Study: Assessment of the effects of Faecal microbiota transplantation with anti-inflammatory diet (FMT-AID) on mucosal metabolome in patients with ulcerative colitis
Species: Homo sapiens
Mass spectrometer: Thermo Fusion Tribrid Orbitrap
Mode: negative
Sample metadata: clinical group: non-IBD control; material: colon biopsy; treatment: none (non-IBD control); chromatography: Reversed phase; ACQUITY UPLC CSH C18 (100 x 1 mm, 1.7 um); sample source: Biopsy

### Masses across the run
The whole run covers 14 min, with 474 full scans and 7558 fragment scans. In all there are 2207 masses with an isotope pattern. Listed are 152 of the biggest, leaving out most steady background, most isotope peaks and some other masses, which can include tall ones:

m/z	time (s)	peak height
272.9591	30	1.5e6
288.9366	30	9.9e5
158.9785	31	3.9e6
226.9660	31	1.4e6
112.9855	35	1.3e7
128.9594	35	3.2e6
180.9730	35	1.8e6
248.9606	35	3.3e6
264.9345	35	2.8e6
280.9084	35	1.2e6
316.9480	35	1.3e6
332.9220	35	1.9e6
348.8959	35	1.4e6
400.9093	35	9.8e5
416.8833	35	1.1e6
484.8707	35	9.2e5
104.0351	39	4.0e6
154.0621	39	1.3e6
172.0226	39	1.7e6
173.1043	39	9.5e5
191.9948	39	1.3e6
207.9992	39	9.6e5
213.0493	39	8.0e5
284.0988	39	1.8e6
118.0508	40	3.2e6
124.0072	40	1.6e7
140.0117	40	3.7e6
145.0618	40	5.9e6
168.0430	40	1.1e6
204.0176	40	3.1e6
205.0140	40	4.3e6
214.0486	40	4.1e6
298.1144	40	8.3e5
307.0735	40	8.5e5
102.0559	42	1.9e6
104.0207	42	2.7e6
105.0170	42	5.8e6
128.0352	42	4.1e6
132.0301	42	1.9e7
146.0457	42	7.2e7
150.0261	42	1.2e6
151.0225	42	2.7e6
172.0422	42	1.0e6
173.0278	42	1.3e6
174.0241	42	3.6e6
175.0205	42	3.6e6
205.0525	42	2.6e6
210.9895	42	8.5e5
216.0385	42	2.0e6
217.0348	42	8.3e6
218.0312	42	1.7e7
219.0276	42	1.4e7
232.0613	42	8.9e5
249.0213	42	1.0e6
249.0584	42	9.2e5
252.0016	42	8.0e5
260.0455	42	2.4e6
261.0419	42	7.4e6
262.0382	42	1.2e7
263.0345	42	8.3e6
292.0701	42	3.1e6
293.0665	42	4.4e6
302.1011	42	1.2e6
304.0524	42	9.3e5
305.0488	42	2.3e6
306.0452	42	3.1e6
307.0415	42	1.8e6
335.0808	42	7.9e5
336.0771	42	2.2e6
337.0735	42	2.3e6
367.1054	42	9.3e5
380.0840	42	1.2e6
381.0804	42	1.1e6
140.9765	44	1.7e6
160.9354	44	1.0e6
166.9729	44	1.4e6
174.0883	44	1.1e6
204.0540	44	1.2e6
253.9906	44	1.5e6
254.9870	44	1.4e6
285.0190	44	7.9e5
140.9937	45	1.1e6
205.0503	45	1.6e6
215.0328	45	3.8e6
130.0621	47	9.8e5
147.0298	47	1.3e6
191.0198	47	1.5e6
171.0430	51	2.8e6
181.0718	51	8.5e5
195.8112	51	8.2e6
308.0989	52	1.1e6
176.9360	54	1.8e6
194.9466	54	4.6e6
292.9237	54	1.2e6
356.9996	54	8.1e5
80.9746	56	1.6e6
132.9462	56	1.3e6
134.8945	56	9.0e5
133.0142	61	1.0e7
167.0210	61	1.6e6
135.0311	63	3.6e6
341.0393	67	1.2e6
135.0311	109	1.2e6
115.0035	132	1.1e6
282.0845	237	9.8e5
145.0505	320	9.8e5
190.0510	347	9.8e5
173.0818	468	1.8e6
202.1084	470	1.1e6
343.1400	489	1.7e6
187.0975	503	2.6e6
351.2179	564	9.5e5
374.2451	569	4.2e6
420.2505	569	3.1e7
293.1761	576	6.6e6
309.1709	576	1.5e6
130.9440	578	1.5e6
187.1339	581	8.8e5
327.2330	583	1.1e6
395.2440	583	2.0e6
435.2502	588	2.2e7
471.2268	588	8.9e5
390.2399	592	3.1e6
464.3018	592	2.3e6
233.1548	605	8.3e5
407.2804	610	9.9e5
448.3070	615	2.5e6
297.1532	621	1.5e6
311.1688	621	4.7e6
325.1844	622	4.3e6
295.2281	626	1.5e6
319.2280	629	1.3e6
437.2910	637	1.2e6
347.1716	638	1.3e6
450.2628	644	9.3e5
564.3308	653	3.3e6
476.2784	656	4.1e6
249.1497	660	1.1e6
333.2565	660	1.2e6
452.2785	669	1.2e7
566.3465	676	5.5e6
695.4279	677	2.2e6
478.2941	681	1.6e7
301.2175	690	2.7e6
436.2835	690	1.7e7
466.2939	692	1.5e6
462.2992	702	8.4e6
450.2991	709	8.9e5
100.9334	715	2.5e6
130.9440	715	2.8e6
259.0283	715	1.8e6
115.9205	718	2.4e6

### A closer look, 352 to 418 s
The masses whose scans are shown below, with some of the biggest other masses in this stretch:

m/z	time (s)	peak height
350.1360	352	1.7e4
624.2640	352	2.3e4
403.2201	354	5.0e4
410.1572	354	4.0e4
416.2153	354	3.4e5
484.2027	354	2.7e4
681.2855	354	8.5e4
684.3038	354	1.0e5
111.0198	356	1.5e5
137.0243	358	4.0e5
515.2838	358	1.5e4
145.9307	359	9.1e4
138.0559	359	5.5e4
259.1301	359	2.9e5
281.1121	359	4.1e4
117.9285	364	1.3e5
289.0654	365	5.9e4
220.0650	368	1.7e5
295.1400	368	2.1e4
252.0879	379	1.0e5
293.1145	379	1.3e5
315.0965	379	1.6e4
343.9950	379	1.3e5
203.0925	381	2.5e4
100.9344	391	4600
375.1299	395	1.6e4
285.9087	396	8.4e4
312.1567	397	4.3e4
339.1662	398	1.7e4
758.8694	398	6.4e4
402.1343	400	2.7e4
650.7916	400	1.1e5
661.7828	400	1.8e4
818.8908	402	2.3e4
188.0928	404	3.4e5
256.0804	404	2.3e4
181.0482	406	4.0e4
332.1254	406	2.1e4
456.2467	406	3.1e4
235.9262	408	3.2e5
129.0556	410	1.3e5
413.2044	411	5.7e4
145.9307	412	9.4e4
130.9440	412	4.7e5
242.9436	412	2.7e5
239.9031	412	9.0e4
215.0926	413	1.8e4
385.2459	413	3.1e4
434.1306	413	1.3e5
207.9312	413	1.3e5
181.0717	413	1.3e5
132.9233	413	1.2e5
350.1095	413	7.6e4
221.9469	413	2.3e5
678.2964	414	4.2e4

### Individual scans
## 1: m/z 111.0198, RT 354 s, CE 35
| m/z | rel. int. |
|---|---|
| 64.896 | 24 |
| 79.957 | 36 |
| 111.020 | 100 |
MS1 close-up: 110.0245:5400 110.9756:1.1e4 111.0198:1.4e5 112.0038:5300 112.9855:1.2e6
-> Likely inorganic or metal-containing ion. A better scan would help confirm this.

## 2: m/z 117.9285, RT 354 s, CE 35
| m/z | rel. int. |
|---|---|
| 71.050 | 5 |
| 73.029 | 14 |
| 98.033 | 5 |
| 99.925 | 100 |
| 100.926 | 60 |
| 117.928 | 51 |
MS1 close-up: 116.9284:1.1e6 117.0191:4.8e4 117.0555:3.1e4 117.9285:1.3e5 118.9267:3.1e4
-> Likely inorganic or metal-containing ion.

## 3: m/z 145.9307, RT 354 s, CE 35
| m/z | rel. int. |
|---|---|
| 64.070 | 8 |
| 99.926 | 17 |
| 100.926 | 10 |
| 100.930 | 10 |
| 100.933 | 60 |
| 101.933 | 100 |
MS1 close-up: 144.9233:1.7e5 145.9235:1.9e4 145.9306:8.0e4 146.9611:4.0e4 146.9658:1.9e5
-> Likely inorganic or metal-containing ion.

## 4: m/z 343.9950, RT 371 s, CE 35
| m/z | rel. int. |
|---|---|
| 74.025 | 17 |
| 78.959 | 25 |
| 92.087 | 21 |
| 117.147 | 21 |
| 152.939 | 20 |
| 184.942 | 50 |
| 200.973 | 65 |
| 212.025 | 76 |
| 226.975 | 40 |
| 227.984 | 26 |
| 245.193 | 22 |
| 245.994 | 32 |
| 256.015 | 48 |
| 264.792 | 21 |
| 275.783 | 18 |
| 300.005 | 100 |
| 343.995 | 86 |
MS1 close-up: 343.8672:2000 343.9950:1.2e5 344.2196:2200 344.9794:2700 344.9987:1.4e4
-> Precursor loses CO2 to 300.005. Formula: undetermined. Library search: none.

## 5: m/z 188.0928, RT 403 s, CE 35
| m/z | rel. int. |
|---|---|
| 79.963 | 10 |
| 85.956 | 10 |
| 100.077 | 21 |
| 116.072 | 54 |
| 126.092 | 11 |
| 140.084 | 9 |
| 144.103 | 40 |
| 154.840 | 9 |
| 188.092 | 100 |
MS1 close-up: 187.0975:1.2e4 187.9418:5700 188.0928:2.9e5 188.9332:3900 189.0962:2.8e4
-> [M-H]- of C8H15NO4; best candidate, uncertain: N-Lactoyl-valine (N-Lac-Val), CC(O)C(=O)NC(C(=O)O)C(C)C.
Ranked candidates for C8H15NO4 [M-H]-: N-Lactoyl-valine (N-Lac-Val), CC(O)C(=O)NC(C(=O)O)C(C)C, p=62% | not listed, p=38%
Peaks: 188.092 precursor | 144.103 C7H14NO2- (loss of CO2) | 126.092 C7H12NO- (loss of CH2O3) | 116.072 C5H10NO2- (loss of C3H4O2) | 100.077 C5H10NO- (loss of C3H4O3)

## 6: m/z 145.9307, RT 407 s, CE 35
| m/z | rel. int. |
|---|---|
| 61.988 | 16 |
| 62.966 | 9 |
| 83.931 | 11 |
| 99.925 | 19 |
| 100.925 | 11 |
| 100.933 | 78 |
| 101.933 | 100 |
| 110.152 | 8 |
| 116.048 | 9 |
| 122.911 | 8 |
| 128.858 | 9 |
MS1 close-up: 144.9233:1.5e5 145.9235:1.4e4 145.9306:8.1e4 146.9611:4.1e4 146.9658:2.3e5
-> Likely inorganic or metal-containing ion.

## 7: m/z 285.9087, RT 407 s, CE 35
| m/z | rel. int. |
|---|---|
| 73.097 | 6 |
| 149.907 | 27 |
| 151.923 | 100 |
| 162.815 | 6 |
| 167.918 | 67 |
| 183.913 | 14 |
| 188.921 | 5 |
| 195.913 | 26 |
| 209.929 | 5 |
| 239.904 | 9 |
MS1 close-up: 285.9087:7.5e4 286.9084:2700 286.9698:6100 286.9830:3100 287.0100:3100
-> Likely inorganic or metal-containing ion.

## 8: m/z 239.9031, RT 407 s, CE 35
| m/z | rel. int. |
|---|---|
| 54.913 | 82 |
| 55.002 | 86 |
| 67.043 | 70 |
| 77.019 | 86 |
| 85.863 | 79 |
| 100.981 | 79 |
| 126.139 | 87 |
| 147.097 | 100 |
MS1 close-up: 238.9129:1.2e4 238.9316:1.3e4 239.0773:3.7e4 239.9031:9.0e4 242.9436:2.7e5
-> Likely inorganic or metal-containing ion. A better scan would help confirm this.

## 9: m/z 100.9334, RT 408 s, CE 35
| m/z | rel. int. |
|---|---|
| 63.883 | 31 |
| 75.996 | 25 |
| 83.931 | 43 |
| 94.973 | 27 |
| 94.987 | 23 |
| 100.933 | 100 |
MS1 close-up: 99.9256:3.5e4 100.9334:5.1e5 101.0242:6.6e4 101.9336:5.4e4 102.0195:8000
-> Likely inorganic or metal-containing ion.

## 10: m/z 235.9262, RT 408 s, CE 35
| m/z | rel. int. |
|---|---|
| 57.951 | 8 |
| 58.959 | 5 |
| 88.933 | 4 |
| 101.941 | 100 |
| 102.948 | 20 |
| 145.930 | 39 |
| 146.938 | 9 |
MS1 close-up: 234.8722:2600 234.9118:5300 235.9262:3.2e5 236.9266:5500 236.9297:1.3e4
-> Likely inorganic or metal-containing ion.

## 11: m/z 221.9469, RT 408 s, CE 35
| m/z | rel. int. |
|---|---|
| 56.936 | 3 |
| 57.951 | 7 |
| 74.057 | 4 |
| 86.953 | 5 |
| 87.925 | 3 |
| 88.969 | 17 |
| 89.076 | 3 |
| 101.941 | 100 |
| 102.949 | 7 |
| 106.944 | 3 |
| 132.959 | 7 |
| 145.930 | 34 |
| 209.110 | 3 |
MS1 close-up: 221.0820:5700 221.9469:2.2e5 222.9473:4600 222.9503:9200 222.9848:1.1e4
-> Likely inorganic or metal-containing ion.

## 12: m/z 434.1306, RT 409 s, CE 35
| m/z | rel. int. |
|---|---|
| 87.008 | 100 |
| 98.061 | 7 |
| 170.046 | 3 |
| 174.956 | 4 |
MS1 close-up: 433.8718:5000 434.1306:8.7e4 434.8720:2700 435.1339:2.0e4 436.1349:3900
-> Ion formula probably C17H24NO12-. A better scan would help confirm this.
Ranked candidates for C17H25NO12 [M-H]-: CC(=O)NC1C(O)CC(O)(C(=O)O)OC1C(OC(C)=O)C(COC(C)=O)OC(C)=O, p=13% | not listed, p=87%
Peaks: 98.061 C5H8NO- | 87.008 C3H3O3-

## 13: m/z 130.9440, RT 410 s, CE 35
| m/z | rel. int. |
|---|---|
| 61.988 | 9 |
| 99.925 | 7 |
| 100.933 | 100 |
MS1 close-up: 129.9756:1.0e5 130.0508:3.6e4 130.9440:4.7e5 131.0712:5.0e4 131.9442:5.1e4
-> Likely inorganic or metal-containing ion.

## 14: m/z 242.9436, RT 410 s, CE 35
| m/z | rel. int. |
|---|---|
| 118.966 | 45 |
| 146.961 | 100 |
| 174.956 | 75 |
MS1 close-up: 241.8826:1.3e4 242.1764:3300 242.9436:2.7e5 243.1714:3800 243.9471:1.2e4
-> Likely inorganic or metal-containing ion. A better scan would help confirm this.

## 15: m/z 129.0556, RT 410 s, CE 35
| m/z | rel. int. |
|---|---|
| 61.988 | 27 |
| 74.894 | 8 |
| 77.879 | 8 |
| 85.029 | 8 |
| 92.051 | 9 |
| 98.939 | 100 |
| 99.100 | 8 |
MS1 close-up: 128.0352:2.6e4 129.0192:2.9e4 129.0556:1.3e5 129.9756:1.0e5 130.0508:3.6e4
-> Ion formula probably C6H9O3-. A better scan would help confirm this. Some main peaks are unassigned, so the spectrum may be mixed.

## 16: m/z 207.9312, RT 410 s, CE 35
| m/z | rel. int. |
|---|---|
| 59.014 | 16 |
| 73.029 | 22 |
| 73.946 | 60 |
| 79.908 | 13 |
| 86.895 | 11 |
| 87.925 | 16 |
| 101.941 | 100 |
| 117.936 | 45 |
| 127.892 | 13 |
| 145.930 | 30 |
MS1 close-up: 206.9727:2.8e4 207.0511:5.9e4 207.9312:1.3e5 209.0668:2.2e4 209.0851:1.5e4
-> Likely inorganic or metal-containing ion.

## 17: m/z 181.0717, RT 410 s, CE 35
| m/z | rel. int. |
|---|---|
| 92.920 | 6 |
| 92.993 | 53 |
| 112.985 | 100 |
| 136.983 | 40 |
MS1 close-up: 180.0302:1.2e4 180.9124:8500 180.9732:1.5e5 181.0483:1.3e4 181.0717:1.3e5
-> Ion formula probably C6H13O6-. Some main peaks are unassigned, so the spectrum may be mixed. The spectrum may be mixed.

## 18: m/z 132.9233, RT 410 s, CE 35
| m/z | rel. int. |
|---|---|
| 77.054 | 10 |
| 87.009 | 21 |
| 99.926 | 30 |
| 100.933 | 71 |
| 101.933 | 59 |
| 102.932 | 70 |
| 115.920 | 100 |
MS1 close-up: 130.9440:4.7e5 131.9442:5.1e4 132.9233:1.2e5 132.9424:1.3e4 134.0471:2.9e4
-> Likely inorganic or metal-containing ion.

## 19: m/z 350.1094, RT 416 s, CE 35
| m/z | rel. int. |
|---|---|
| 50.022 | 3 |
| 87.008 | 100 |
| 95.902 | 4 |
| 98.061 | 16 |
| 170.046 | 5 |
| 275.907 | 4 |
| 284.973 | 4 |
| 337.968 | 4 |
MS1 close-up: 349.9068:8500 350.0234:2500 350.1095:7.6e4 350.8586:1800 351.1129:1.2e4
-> C13H20NO10-; most likely C13H21NO10 as [M-H]-. No structure assigned.
Ranked candidates for C13H21NO10 [M-H]-: N-Acetyl-9-O-acetylneuraminic acid, CC(=O)NC1C(O)CC(O)(C(=O)O)OC1C(O)C(O)COC(C)=O, p=49% | 7-O-Acetyl-N-acetylneuraminic acid, CC(=O)NC1C(O)CC(O)(C(=O)O)OC1C(OC(C)=O)C(O)CO, p=11% | CC(=O)NC1C(OC(C)=O)CC(O)(C(=O)O)OC1C(O)C(O)CO, p=6% | CC(=O)NC1C(O)CC(O)(C(=O)O)OC1C(O)C(CO)OC(C)=O, p=4% | not listed, p=30%
Peaks: 170.046 C7H8NO4- (loss of C6H12O6) | 98.061 C5H8NO- | 87.008 C3H3O3-

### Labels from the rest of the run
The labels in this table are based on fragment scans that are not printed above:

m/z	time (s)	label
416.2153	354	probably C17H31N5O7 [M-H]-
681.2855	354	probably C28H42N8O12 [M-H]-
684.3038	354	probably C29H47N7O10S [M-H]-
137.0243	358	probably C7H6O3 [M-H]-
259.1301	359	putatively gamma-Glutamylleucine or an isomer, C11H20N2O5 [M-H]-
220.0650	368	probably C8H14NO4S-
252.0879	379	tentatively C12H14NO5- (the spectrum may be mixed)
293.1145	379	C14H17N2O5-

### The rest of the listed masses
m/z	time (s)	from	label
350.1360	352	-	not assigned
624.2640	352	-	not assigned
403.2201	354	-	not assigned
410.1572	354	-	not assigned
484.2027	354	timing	probably [M-H+HCOONa]- of the molecule that gives 416.2153 (C17H31N5O7)
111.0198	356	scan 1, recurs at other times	probably an inorganic or metal-containing ion (perhaps background, or a peak's tail)
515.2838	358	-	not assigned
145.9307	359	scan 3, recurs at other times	probably an inorganic or metal-containing ion (perhaps background, or a peak's tail)
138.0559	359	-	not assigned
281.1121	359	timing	probably [M+Na-2H]- of the molecule that gives 259.1301 (putatively gamma-Glutamylleucine or an isomer)
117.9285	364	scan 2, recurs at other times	probably an inorganic or metal-containing ion (perhaps background, or a peak's tail)
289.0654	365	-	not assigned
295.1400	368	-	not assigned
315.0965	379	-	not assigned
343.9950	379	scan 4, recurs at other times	not assigned (perhaps background, or a peak's tail)
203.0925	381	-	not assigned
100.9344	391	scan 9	probably an inorganic or metal-containing ion
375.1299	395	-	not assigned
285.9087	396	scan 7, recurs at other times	probably an inorganic or metal-containing ion (perhaps background, or a peak's tail)
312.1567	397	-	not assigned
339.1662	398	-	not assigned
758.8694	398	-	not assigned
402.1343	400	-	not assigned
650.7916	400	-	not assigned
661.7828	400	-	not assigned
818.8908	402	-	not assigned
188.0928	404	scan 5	tentatively N-Lactoyl-valine (N-Lac-Val), C8H15NO4 [M-H]-
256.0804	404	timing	probably [M-H+HCOONa]- of the molecule that gives 188.0928 (tentatively N-Lactoyl-valine (N-Lac-Val))
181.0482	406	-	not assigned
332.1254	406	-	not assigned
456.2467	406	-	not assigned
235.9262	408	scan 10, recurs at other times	probably an inorganic or metal-containing ion (perhaps background, or a peak's tail)
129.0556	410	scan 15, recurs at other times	tentatively C6H9O3- (the spectrum may be mixed) (perhaps background, or a peak's tail)
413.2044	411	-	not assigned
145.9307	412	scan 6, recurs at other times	probably an inorganic or metal-containing ion (perhaps background, or a peak's tail)
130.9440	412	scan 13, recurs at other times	probably an inorganic or metal-containing ion (perhaps background, or a peak's tail)
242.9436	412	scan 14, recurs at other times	probably an inorganic or metal-containing ion (perhaps background, or a peak's tail)
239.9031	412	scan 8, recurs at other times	probably an inorganic or metal-containing ion (perhaps background, or a peak's tail)
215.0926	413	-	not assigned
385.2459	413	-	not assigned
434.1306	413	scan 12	tentatively C17H24NO12-
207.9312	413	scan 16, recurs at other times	probably an inorganic or metal-containing ion (perhaps background, or a peak's tail)
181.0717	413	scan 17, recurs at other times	tentatively C6H13O6- (the spectrum may be mixed) (perhaps background, or a peak's tail)
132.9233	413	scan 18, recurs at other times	probably an inorganic or metal-containing ion (perhaps background, or a peak's tail)
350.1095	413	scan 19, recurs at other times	probably C13H21NO10 [M-H]- (perhaps background, or a peak's tail)
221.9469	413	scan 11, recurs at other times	probably an inorganic or metal-containing ion (perhaps background, or a peak's tail)
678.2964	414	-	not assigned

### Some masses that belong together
- At 354 s, 2 masses probably come from one molecule, C17H31N5O7: 416.2153 [M-H]- and 484.2027 [M-H+HCOONa]-.
- At 359 s, 2 masses probably come from one molecule, putatively gamma-Glutamylleucine or an isomer (C11H20N2O5): 259.1301 [M-H]- and 281.1121 [M+Na-2H]-.
- At 404 s, 2 masses probably come from one molecule, tentatively N-Lactoyl-valine (N-Lac-Val) (C8H15NO4): 188.0928 [M-H]- and 256.0804 [M-H+HCOONa]-.